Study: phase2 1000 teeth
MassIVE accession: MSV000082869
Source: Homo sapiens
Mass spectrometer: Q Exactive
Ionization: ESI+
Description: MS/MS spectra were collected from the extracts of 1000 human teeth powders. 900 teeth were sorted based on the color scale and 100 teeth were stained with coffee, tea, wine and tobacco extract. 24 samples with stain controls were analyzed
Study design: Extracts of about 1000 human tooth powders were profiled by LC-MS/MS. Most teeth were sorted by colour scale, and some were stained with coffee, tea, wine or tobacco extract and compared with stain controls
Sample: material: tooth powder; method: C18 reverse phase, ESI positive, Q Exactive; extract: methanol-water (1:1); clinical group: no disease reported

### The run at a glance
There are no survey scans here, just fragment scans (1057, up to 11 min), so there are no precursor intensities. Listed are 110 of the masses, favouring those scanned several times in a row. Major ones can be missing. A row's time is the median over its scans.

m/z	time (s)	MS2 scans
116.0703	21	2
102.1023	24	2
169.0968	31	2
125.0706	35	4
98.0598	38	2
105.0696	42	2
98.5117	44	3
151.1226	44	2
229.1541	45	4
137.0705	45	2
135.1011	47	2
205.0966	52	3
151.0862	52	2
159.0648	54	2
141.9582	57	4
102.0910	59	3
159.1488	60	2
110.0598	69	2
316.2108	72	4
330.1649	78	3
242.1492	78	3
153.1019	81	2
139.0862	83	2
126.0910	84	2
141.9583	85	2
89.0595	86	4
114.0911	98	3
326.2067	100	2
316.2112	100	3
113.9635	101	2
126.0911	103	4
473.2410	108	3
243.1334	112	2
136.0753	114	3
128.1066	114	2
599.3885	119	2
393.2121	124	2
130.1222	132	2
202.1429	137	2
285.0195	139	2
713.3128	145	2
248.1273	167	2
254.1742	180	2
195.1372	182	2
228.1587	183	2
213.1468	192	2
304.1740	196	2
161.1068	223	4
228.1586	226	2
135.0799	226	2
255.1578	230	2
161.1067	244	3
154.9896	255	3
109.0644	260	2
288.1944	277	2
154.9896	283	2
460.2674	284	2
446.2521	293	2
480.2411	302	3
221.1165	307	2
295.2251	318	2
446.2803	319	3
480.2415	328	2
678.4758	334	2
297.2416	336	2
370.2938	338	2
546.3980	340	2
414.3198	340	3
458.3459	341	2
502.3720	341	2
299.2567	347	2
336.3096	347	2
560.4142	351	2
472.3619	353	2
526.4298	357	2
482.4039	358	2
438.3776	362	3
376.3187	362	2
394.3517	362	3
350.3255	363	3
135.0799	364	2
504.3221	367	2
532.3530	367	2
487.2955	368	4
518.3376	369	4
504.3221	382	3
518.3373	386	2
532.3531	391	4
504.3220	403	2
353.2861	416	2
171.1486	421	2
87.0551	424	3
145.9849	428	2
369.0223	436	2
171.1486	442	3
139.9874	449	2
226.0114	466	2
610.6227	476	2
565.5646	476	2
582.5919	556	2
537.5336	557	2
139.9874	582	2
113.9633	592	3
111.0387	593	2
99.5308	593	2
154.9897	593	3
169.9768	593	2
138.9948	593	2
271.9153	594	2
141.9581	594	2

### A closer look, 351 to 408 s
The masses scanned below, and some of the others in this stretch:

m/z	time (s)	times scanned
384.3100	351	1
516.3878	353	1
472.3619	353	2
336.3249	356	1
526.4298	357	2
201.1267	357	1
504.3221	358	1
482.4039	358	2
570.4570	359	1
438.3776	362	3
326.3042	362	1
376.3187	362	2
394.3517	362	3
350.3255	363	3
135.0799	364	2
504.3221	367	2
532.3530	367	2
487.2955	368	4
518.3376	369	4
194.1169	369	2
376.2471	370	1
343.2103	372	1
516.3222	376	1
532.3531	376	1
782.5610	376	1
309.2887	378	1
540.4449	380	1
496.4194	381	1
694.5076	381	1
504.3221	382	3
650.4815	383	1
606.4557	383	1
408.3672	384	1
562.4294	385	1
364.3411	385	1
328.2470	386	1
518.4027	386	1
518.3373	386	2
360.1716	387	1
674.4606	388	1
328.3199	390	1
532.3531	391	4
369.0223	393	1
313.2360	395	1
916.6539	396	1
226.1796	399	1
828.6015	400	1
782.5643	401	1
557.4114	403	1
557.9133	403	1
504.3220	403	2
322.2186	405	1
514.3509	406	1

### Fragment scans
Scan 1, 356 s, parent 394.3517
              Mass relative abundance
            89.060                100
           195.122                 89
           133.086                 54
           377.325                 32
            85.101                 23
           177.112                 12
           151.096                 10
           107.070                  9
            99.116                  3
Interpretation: C21H48NO5+; most likely C21H44O5 as [M+NH4]+. No structure assigned. Class: Organooxygen compounds.
Assigned peaks: 377.325 C21H45O5+ (loss of NH3); 195.122 C8H19O5+; 151.096 C6H15O4+; 107.070 C4H11O3+; 85.101 C6H13+
Chance of each structure for C21H44O5 [M+NH4]+: 2-[2-[2-(2-tridecoxyethoxy)ethoxy]ethoxy]ethanol, CCCCCCCCCCCCCOCCOCCOCCOCCO 13%; 2-[2-[2-(2-tridecan-7-yloxyethoxy)ethoxy]ethoxy]ethanol, CCCCCCC(CCCCCC)OCCOCCOCCOCCO 6%; CCCCCCCCCCCC(C)OCCOCCOCCOCCO (in silico) 4%; not listed 77%

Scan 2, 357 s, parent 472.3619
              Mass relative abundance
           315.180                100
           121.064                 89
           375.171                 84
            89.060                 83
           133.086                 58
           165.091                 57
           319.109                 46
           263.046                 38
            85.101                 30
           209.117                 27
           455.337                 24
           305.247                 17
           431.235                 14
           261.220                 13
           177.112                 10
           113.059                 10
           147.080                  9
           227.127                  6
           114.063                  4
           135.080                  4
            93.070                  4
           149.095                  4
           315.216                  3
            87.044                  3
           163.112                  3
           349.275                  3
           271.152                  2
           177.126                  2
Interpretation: C26H50NO6+; most likely C26H46O6 as [M+NH4]+. No structure assigned. Class: Benzene and substituted derivatives.
Assigned peaks: 315.180 C16H27O6+; 227.127 C12H19O4+; 209.117 C12H17O3+; 165.091 C10H13O2+; 147.080 C10H11O+; 121.064 C8H9O+; 113.059 C6H9O2+; 85.101 C6H13+
Chance of each structure for C26H46O6 [M+NH4]+: CCCCCCCC(C)(C)c1ccc(OCCOCCOCCOCCOCCO)cc1 (in silico) 7%; CCCCCCCCCCc1ccc(OCCOCCOCCOCCOCCO)cc1 (in silico) 6%; not listed 87%

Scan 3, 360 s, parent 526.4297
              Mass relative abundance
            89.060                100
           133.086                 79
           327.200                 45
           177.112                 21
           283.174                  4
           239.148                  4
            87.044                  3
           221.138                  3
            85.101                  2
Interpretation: C27H60NO8+; most likely C27H56O8 as [M+NH4]+. No structure assigned.
Assigned peaks: 327.200 C14H31O8+; 283.174 C12H27O7+; 239.148 C10H23O6+
Chance of each structure for C27H56O8 [M+NH4]+: CCCCCCCCCCCCCOCCOCCOCCOCCOCCOCCOCCO 19%; CCCCCCCCCCCC(C)OCCOCCOCCOCCOCCOCCOCCO (in silico) 10%; not listed 71%

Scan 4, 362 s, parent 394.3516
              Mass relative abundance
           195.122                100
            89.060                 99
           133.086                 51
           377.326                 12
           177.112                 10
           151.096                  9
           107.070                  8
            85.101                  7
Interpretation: C21H48NO5+; most likely C21H44O5 as [M+NH4]+. No structure assigned. Class: Organooxygen compounds.
Assigned peaks: 377.326 C21H45O5+ (loss of NH3); 195.122 C8H19O5+; 151.096 C6H15O4+; 107.070 C4H11O3+; 85.101 C6H13+
Chance of each structure for C21H44O5 [M+NH4]+: 2-[2-[2-(2-tridecoxyethoxy)ethoxy]ethoxy]ethanol, CCCCCCCCCCCCCOCCOCCOCCOCCO 13%; 2-[2-[2-(2-tridecan-7-yloxyethoxy)ethoxy]ethoxy]ethanol, CCCCCCC(CCCCCC)OCCOCCOCCOCCO 6%; CCCCCCCCCCCC(C)OCCOCCOCCOCCO (in silico) 4%; not listed 77%

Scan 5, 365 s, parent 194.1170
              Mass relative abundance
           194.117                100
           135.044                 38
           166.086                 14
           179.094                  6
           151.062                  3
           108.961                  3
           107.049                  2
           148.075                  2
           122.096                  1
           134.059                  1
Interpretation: Ion formula C11H16NO2+; adduct and structure open.
Assigned peaks: 194.117 precursor; 179.094 C10H13NO2+•; 166.086 C9H12NO2+ (loss of C2H4); 148.075 C9H10NO+ (loss of C2H6O); 135.044 C8H7O2+ (loss of C3H9N); 107.049 C7H7O+ (loss of C4H9NO)
Chance of each structure: Ethyl 4-(dimethylamino)benzoate, CCOC(=O)c1ccc(N(C)C)cc1 as [M+H]+ 24%; 2-ethoxy-4-[1-hydroxy-2-(methylamino)ethyl]phenol, CCOc1cc(C(O)CNC)ccc1O as [M+H-H2O]+ 7%; not listed 69%

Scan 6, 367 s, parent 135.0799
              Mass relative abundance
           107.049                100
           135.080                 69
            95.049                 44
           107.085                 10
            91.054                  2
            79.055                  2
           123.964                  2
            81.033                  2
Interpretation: Ion formula C9H11O+; adduct and structure open. Class: Phenol ethers.
Assigned peaks: 135.080 precursor; 107.085 C8H11+ (loss of CO); 107.049 C7H7O+ (loss of C2H4); 95.049 C6H7O+ (loss of C3H4)

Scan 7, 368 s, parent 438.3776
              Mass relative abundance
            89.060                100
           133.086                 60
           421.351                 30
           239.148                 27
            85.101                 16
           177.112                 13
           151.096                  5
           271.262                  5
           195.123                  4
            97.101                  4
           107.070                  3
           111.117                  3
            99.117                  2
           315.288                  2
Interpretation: C23H52NO6+; most likely C23H48O6 as [M+NH4]+. No structure assigned. Class: Organooxygen compounds.
Assigned peaks: 421.351 C23H49O6+ (loss of NH3); 239.148 C10H23O6+; 151.096 C6H15O4+; 85.101 C6H13+

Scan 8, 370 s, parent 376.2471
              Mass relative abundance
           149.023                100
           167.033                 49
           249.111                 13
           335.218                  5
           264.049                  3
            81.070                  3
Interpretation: Ion formula C22H34NO4+; adduct and structure open. Class: Benzene and substituted derivatives.
Assigned peaks: 249.111 C14H17O4+; 167.033 C8H7O4+; 149.023 C8H5O3+

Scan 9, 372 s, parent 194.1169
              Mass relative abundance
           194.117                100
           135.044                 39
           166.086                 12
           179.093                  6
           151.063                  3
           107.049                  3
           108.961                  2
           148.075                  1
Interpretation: Ion formula C11H16NO2+; adduct and structure open.
Assigned peaks: 194.117 precursor; 179.093 C10H13NO2+•; 166.086 C9H12NO2+ (loss of C2H4); 135.044 C8H7O2+ (loss of C3H9N); 107.049 C7H7O+ (loss of C4H9NO)
Chance of each structure: Ethyl 4-(dimethylamino)benzoate, CCOC(=O)c1ccc(N(C)C)cc1 as [M+H]+ 24%; 2-ethoxy-4-[1-hydroxy-2-(methylamino)ethyl]phenol, CCOc1cc(C(O)CNC)ccc1O as [M+H-H2O]+ 7%; not listed 69%

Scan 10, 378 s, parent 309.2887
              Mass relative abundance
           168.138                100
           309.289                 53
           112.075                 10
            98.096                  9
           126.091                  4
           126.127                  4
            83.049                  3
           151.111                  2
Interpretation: C19H37N2O+; most likely C19H36N2O as [M+H]+. No structure assigned.
Assigned peaks: 309.289 precursor; 168.138 C10H18NO+; 126.091 C7H12NO+; 112.075 C6H10NO+; 98.096 C6H12N+

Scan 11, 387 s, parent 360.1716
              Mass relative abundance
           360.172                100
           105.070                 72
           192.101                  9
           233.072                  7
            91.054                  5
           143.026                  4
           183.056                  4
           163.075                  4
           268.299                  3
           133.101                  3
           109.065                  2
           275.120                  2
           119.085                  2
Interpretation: Low-mass fragments fit 105.070 C8H9+, 91.054 C7H7+. Ranked ion formulas (unconfirmed): C20H27NO3P+ 0.44; C21H27ClNO2+ 0.28. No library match.

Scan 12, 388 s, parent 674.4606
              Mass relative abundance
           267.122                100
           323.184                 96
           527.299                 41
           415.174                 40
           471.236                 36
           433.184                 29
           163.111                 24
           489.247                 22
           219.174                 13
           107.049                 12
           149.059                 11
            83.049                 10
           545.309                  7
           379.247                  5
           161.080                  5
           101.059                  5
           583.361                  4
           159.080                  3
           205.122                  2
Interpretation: Likely CC(C)(C)c1cc(CCC(=O)OCC(CO)(CO)COC(=O)CCc2cc(C(C)(C)C)c(O)c(C(C)(C)C)c2)cc(C(C)(C)C)c1O (C39H60O8, [M+NH4]+). Class: Benzene and substituted derivatives.
Assigned peaks: 545.309 C31H45O8+; 489.247 C27H37O8+; 433.184 C23H29O8+; 379.247 C22H35O5+; 323.184 C18H27O5+; 267.122 C14H19O5+; 219.174 C15H23O+; 163.111 C11H15O+; 161.080 C7H13O4+; 149.059 C9H9O2+; 107.049 C7H7O+ hydroxybenzyl; 101.059 C5H9O2+; 83.049 C5H7O+
Chance of each structure for C39H60O8 [M+NH4]+: CC(C)(C)c1cc(CCC(=O)OCC(CO)(CO)COC(=O)CCc2cc(C(C)(C)C)c(O)c(C(C)(C)C)c2)cc(C(C)(C)C)c1O 77%; not listed 23%

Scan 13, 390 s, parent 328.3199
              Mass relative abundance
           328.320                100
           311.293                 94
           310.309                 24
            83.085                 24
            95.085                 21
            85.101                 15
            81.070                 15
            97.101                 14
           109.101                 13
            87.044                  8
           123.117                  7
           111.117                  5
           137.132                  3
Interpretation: Likely NAE 18:0, CCCCCCCCCCCCCCCCCC(=O)NCCO or a close isomer (C20H41NO2, [M+H]+). Class: Organonitrogen compounds.
Assigned peaks: 328.320 precursor; 311.293 C20H39O2+ (loss of NH3); 310.309 C20H40NO+ (loss of H2O); 123.117 C9H15+; 111.117 C8H15+; 109.101 C8H13+; 97.101 C7H13+; 95.085 C7H11+; 87.044 C4H7O2+; 85.101 C6H13+; 83.085 C6H11+; 81.070 C6H9+

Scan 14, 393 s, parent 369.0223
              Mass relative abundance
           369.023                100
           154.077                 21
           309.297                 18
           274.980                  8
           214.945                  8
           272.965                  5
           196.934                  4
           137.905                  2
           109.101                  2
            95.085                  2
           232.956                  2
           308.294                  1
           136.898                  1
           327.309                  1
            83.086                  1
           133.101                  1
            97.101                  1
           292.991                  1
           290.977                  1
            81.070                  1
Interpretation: Reads as inorganic or metal-containing ion. A better scan would help confirm this.

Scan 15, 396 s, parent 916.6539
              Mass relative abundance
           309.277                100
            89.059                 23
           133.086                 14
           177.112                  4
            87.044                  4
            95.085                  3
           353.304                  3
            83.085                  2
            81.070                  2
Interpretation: Likely CCCCCCCCC=CCCCCCCCC(=O)OCCOCCOCCOCCOCCOCCOCCOCCOCCOCCOCCOCCOCCOCCO or a close isomer (C46H90O16, [M+NH4]+).
Assigned peaks: 309.277 C20H37O2+; 177.112 C8H17O4+; 133.086 C6H13O3+; 89.059 C4H9O2+

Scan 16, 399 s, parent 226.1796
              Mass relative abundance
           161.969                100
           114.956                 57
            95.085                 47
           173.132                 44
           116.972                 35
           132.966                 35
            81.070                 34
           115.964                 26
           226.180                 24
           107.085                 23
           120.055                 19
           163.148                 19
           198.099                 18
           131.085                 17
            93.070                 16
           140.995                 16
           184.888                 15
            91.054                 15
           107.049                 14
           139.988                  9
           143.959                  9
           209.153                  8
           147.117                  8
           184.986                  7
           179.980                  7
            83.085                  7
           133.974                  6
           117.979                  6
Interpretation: Tentative composition C13H24NO2+. A better scan would help confirm this.

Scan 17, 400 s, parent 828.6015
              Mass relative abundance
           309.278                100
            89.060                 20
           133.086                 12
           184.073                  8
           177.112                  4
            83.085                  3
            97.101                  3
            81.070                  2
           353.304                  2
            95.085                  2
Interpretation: [M+NH4]+ of C42H82O14; a weak lead is CCCCCCCCC=CCCCCCCCC(=O)OCCOCCOCCOCCOCCOCCOCCOCCOCCOCCOCCOCCO or something close to it.
Assigned peaks: 309.278 C20H37O2+; 133.086 C6H13O3+; 89.060 C4H9O2+

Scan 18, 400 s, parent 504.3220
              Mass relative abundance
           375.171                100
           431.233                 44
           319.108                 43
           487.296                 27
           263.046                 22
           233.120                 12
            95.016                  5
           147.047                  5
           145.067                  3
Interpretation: [M+NH4]+ of C29H43O4P; best candidate, uncertain: CC(C)(C)c1cc2c(c(C(C)(C)C)c1)OP(=O)(O)Oc1c(cc(C(C)(C)C)cc1C(C)(C)C)C2.
Assigned peaks: 487.296 C29H44O4P+ (loss of NH3); 431.233 C25H36O4P+ (loss of C4H11N); 375.171 C21H28O4P+; 319.108 C17H20O4P+; 263.046 C13H12O4P+; 233.120 C17H15N+•
Chance of each structure for C29H43O4P [M+NH4]+: CC(C)(C)c1cc2c(c(C(C)(C)C)c1)OP(=O)(O)Oc1c(cc(C(C)(C)C)cc1C(C)(C)C)C2 63%; not listed 37%

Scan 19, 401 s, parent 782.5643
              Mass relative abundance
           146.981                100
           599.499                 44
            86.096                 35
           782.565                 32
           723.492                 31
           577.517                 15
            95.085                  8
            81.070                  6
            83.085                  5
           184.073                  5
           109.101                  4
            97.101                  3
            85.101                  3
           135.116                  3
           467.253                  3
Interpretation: Probably PC 34:1, C42H82NO8P, as [M+Na]+.
Assigned peaks: 782.565 precursor; 723.492 C39H73NaO8P+ (loss of C3H9N); 146.981 C2H5NaO4P+; 109.101 C8H13+; 95.085 C7H11+; 86.096 C5H12N+; 83.085 C6H11+; 81.070 C6H9+

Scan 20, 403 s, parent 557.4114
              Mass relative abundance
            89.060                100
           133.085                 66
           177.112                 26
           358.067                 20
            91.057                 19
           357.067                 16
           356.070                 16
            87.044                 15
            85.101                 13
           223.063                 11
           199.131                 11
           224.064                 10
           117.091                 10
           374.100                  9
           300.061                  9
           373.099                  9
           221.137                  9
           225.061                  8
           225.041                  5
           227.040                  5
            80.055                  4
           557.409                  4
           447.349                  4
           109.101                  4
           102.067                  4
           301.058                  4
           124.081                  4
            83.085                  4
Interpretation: Low-mass fragments fit 133.085 C6H13O3+, 117.091 C6H13O2+, 89.060 C4H9O2+, 87.044 C4H7O2+, 85.101 C6H13+. Commonly read as 133.085 (polyethylene glycol unit), 89.060 (polyethylene glycol unit), though other structures fit. Formula: undetermined. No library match.

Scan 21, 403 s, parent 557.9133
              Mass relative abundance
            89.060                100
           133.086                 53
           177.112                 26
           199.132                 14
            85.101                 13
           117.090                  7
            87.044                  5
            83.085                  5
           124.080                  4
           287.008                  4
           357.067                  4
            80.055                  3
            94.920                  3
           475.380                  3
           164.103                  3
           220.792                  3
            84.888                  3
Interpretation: Low-mass fragments fit 133.086 C6H13O3+, 117.090 C6H13O2+, 89.060 C4H9O2+, 87.044 C4H7O2+, 85.101 C6H13+. Commonly read as 133.086 (polyethylene glycol unit), 89.060 (polyethylene glycol unit), though other structures fit. Formula: undetermined. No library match.

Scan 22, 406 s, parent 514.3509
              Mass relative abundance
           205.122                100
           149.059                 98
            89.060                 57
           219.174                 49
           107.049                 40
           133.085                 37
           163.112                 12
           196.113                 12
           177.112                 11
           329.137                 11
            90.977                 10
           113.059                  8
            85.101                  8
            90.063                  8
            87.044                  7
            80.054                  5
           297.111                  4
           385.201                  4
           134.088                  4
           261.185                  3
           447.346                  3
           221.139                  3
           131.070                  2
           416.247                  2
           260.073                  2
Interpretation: C31H48NO5+; most likely C31H44O5 as [M+NH4]+. No structure assigned.
Assigned peaks: 385.201 C23H29O5+; 329.137 C19H21O5+; 219.174 C15H23O+; 205.122 C13H17O2+; 163.112 C11H15O+; 149.059 C9H9O2+; 113.059 C6H9O2+; 107.049 C7H7O+; 87.044 C4H7O2+; 85.101 C6H13+
Chance of each structure for C31H44O5 [M+NH4]+: Cc1cc(CCC(=O)O)cc(C(C)(C)C)c1OC(=O)CCc1cc(C(C)(C)C)c(O)c(C(C)(C)C)c1 14%; not listed 86%

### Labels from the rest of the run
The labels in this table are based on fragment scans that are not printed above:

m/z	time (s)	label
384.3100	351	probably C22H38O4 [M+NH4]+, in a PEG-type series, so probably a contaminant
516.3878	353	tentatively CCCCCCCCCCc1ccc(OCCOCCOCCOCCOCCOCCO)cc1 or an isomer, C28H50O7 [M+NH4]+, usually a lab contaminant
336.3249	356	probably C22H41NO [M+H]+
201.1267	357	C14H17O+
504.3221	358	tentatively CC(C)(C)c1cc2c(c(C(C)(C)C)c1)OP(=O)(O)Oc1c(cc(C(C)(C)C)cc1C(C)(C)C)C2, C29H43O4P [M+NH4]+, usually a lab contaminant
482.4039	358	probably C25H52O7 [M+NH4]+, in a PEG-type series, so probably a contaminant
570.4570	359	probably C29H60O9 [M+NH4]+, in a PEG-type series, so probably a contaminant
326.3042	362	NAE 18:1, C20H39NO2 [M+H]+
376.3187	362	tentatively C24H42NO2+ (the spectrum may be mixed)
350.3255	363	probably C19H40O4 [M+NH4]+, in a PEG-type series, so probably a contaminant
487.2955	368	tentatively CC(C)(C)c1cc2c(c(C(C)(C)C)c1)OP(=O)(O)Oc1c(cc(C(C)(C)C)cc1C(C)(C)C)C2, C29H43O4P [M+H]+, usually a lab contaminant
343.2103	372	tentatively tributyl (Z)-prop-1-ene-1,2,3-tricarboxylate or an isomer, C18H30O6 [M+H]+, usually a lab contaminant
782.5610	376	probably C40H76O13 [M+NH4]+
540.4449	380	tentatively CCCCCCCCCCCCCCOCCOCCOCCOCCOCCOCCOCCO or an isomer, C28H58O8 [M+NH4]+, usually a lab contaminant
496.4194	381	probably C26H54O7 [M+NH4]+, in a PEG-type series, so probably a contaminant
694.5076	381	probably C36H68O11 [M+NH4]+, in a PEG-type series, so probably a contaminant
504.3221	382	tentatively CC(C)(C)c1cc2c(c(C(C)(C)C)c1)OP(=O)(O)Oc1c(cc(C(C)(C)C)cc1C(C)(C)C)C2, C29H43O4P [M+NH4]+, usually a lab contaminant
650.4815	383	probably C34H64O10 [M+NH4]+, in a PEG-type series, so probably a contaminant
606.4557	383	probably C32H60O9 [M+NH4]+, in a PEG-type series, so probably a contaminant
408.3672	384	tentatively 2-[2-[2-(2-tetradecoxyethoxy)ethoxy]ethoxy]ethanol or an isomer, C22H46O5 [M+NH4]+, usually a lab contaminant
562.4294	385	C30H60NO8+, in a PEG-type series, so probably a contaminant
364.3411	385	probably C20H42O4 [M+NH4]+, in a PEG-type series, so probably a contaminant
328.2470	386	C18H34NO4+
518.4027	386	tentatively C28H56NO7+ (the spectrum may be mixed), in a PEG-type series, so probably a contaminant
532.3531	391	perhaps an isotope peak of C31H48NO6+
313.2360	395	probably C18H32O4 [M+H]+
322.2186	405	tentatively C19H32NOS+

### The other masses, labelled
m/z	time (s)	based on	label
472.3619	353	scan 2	probably C26H46O6 [M+NH4]+, in a PEG-type series, so probably a contaminant
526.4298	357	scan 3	probably C27H56O8 [M+NH4]+, in a PEG-type series, so probably a contaminant
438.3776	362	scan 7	probably C23H48O6 [M+NH4]+, in a PEG-type series, so probably a contaminant
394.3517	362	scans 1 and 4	probably C21H44O5 [M+NH4]+, in a PEG-type series, so probably a contaminant
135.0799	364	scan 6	C9H11O+
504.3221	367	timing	probably [M+NH4]+ of the molecule that gives 487.2955 (C29H43O4P), usually a lab contaminant
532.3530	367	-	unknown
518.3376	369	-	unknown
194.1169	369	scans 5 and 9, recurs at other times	C11H16NO2+ (perhaps background, or a peak's tail)
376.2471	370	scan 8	C22H34NO4+
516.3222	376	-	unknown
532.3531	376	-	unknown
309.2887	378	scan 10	probably C19H36N2O [M+H]+
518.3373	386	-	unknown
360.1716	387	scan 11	unknown
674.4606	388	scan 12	likely CC(C)(C)c1cc(CCC(=O)OCC(CO)(CO)COC(=O)CCc2cc(C(C)(C)C)c(O)c(C(C)(C)C)c2)cc(C(C)(C)C)c1O, C39H60O8 [M+NH4]+, usually a lab contaminant
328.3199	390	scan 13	likely NAE 18:0 or an isomer, C20H41NO2 [M+H]+
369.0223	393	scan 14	probably an inorganic or metal-containing ion
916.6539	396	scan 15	likely CCCCCCCCC=CCCCCCCCC(=O)OCCOCCOCCOCCOCCOCCOCCOCCOCCOCCOCCOCCOCCOCCO or an isomer, C46H90O16 [M+NH4]+, usually a lab contaminant
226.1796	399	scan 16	tentatively C13H24NO2+
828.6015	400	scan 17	tentatively CCCCCCCCC=CCCCCCCCC(=O)OCCOCCOCCOCCOCCOCCOCCOCCOCCOCCOCCOCCO or an isomer, C42H82O14 [M+NH4]+, usually a lab contaminant
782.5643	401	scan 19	likely PC 34:1, C42H82NO8P [M+Na]+
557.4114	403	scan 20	unknown
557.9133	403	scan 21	unknown
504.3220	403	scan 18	tentatively CC(C)(C)c1cc2c(c(C(C)(C)C)c1)OP(=O)(O)Oc1c(cc(C(C)(C)C)cc1C(C)(C)C)C2, C29H43O4P [M+NH4]+, usually a lab contaminant
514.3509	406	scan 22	probably C31H44O5 [M+NH4]+

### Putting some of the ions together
- At 368 s, 2 masses probably come from one molecule, tentatively CC(C)(C)c1cc2c(c(C(C)(C)C)c1)OP(=O)(O)Oc1c(cc(C(C)(C)C)cc1C(C)(C)C)C2 (C29H43O4P), usually a lab contaminant: 487.2955 [M+H]+ and 504.3221 [M+NH4]+.